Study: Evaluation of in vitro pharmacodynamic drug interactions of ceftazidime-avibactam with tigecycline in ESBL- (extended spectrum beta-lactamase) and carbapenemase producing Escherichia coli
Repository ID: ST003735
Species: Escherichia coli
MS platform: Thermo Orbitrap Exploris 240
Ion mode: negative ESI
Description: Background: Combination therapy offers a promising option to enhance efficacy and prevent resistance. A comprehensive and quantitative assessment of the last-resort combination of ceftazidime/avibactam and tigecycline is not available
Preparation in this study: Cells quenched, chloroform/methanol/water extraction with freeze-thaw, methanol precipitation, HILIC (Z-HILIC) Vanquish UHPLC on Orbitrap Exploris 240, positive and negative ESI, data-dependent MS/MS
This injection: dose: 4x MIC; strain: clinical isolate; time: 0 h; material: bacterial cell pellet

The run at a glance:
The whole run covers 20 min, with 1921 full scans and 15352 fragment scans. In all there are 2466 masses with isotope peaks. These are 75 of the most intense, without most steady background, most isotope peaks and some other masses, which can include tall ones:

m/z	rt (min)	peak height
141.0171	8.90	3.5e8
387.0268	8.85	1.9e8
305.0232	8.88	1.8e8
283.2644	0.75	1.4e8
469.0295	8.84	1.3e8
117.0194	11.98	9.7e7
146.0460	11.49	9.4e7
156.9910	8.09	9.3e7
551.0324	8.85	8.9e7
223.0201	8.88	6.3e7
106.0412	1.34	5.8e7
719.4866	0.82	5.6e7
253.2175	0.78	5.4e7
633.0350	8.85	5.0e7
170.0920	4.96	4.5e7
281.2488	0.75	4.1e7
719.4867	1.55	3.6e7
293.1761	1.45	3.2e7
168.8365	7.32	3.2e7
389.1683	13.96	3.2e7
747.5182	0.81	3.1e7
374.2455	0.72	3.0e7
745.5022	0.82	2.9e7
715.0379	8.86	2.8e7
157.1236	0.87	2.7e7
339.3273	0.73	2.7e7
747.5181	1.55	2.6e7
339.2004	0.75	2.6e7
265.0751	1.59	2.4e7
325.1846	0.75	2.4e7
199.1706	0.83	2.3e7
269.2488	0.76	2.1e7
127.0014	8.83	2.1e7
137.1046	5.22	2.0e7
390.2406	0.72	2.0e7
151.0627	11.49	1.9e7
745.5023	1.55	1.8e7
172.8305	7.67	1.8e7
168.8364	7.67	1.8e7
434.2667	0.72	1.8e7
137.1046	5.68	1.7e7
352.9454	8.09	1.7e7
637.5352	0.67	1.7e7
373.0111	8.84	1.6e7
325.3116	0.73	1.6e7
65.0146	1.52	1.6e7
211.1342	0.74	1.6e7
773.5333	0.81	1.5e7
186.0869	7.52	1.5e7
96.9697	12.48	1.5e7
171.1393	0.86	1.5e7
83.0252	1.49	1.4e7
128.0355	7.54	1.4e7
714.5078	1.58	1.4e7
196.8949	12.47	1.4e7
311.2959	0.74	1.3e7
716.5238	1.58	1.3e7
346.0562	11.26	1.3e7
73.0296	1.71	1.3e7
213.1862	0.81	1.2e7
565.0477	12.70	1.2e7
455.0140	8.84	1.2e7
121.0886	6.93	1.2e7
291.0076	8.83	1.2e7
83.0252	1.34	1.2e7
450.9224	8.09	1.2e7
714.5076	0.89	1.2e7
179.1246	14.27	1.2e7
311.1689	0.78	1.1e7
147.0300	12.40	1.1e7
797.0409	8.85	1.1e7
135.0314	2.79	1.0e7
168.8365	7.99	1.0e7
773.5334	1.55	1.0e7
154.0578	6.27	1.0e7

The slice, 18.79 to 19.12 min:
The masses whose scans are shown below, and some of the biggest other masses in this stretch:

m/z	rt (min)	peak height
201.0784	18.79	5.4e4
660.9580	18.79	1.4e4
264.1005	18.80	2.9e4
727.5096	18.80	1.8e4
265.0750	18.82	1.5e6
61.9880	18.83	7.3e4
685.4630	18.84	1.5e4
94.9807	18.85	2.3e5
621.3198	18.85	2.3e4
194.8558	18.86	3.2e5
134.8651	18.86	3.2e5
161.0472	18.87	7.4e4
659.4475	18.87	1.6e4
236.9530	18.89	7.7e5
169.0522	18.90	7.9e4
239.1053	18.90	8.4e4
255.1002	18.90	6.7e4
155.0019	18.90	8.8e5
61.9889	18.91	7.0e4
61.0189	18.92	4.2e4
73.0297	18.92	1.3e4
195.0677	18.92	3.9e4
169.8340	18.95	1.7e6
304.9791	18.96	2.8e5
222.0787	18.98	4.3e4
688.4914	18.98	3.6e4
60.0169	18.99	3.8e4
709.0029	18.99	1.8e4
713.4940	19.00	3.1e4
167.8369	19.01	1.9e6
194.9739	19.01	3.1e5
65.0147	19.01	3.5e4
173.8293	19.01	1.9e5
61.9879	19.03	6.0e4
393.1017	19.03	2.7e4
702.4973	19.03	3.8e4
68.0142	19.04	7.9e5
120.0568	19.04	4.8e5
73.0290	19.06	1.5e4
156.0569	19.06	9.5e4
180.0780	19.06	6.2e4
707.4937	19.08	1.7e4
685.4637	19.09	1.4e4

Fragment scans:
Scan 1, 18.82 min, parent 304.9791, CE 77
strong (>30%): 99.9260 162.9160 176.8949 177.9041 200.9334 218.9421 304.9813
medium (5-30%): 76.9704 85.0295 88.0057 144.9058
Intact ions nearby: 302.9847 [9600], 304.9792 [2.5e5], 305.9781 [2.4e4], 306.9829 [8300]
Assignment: Likely inorganic or metal-containing ion. Confidence 0.80.

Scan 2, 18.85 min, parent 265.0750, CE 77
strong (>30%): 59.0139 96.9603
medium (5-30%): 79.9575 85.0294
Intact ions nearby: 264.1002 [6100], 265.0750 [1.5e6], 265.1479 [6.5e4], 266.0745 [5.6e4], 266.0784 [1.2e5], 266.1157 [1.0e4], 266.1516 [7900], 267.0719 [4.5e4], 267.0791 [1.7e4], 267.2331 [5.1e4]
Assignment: Ion formula probably C10H17O6S-. A better scan would help confirm this. Confidence 0.87.
Fragment ions: 59.0139 = C2H3O2- | 85.0294 = C4H5O2- | 96.9603 = HO4S-

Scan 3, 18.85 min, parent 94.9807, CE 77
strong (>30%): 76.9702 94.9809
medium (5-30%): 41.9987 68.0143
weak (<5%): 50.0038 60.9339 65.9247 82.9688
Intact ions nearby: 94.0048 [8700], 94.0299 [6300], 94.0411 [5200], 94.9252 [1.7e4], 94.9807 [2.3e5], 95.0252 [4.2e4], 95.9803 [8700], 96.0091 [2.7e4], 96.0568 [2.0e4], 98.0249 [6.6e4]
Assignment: Ion CH3O3S-, likely [M-H]- of CH4O3S; structure open. A better scan would help confirm this. Confidence 0.78.
Chance of each structure for CH4O3S [M-H]-: Methanesulfonic acid, CS(=O)(=O)O: 29% | C=S(=O)(O)O: 5% | hydroxymethanesulfinic acid, O=S(O)CO: 3% | none of these: 63%
Fragment ions: 76.9702 = CHO2S- (loss of H2O) | 94.9809 = CH3O3S- (precursor)

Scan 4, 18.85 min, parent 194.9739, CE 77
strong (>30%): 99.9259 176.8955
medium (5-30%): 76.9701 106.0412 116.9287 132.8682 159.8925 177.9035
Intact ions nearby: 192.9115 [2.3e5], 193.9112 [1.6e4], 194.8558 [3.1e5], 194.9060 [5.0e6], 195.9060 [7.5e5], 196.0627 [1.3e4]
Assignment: Likely inorganic or metal-containing ion. Confidence 0.80. The spectrum may be mixed.

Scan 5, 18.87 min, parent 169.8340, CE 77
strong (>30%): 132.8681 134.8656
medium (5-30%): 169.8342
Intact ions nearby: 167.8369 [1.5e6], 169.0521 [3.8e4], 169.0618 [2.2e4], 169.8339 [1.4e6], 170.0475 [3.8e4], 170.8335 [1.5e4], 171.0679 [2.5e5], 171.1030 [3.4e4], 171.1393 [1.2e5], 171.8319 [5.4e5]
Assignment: Likely inorganic or metal-containing ion. A better scan would help confirm this. Confidence 0.78.

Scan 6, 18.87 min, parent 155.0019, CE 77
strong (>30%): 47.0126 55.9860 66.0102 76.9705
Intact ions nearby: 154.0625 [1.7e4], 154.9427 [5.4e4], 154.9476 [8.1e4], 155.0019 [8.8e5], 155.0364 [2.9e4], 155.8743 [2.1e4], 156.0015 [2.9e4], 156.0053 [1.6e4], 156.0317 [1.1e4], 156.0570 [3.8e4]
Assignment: Ion formula probably C3H7O5S-.

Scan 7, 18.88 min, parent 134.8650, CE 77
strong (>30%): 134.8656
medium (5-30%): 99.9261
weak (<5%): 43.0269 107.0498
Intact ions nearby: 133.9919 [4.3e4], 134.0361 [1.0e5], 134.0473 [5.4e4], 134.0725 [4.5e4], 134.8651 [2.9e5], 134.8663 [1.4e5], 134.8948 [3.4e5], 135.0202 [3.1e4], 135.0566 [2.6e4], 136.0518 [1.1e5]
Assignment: Likely inorganic or metal-containing ion. A better scan would help confirm this. Confidence 0.78. The spectrum may be mixed.

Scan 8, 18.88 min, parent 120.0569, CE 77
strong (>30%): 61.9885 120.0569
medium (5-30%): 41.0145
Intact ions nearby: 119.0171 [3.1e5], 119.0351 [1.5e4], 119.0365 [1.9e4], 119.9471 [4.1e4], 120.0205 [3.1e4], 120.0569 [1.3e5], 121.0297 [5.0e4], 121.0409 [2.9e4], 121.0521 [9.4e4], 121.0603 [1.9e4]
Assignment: Ion formula C6H6N3-; adduct and structure open. A better scan would help confirm this.

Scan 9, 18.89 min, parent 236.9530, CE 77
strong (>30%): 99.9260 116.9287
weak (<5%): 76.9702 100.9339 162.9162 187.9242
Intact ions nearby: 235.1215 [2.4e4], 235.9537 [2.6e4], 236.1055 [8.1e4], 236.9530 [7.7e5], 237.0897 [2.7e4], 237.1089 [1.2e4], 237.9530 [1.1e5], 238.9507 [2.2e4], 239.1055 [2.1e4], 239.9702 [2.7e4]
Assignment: Likely inorganic or metal-containing ion. A better scan would help confirm this. Confidence 0.78.

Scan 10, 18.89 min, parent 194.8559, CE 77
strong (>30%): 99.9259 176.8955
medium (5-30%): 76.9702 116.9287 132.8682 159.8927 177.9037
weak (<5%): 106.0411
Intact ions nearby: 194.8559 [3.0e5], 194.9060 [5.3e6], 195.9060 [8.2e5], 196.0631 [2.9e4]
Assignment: Likely inorganic or metal-containing ion. Confidence 0.80. The spectrum may be mixed.

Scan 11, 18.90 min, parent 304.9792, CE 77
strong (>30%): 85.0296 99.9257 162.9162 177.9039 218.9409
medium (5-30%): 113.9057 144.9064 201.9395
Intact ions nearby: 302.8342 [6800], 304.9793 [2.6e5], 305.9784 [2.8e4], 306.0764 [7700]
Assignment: Likely inorganic or metal-containing ion. Confidence 0.80.

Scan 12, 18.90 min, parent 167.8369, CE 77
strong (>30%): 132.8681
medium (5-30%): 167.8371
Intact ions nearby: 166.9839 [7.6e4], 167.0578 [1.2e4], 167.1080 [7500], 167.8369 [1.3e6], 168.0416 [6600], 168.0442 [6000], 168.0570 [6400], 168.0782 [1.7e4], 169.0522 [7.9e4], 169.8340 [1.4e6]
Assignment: Likely inorganic or metal-containing ion. Confidence 0.65.

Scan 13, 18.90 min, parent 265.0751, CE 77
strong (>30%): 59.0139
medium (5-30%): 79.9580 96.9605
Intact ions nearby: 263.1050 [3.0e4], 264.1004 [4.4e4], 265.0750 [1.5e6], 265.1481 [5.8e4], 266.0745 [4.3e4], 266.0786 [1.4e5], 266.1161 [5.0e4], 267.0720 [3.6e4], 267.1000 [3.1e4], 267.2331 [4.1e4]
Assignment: Ion formula probably C10H17O6S-. A better scan would help confirm this. Confidence 0.87.
Fragment ions: 59.0139 = C2H3O2- | 96.9605 = HO4S-

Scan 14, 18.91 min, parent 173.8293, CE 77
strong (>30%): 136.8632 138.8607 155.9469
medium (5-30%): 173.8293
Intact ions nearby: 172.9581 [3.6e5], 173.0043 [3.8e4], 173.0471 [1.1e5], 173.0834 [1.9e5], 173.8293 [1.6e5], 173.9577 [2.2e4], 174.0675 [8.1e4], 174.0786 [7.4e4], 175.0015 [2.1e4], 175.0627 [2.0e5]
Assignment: Likely inorganic or metal-containing ion. Confidence 0.80. The spectrum may be mixed.

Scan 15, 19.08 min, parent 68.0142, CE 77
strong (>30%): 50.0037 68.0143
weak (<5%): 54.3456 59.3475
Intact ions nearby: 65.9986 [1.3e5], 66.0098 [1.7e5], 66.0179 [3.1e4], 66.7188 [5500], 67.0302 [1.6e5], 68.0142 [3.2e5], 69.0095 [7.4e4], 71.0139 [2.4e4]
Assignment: Ion C3H2NO-, likely [M-H]- of C3H3NO; structure open. A better scan would help confirm this. Confidence 0.85.
Fragment ions: 50.0037 = C3N- (loss of H2O) | 68.0143 = C3H2NO- (precursor)

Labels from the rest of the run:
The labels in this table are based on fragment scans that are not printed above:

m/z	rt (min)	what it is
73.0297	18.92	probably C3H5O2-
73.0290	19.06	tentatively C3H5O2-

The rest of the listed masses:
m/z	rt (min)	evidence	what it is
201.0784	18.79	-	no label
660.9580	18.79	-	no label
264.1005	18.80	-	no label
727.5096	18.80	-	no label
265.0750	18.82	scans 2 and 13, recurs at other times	tentatively C10H17O6S- (perhaps background, or a peak's tail)
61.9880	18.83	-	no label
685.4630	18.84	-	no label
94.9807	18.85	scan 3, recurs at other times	probably CH4O3S [M-H]- (perhaps background, or a peak's tail)
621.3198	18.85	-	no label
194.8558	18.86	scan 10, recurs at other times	probably an inorganic or metal-containing ion (perhaps background, or a peak's tail)
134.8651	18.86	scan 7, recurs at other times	probably an inorganic or metal-containing ion (perhaps background, or a peak's tail)
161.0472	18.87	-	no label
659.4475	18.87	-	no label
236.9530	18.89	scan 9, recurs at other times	probably an inorganic or metal-containing ion (perhaps background, or a peak's tail)
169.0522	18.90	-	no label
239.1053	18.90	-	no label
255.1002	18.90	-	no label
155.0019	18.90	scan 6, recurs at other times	tentatively C3H7O5S- (perhaps background, or a peak's tail)
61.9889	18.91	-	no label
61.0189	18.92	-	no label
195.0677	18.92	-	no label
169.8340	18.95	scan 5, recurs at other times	probably an inorganic or metal-containing ion (perhaps background, or a peak's tail)
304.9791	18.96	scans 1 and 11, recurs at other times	probably an inorganic or metal-containing ion (perhaps background, or a peak's tail)
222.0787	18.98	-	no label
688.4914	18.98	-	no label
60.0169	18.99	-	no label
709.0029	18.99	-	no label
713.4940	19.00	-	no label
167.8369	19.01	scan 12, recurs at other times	probably an inorganic or metal-containing ion (perhaps background, or a peak's tail)
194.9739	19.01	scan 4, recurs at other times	probably an inorganic or metal-containing ion (perhaps background, or a peak's tail)
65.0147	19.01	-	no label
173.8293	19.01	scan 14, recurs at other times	probably an inorganic or metal-containing ion (perhaps background, or a peak's tail)
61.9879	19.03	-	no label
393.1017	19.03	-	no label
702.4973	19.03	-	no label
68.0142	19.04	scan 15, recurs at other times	probably C3H3NO [M-H]- (perhaps background, or a peak's tail)
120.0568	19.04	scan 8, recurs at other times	probably C6H6N3- (perhaps background, or a peak's tail)
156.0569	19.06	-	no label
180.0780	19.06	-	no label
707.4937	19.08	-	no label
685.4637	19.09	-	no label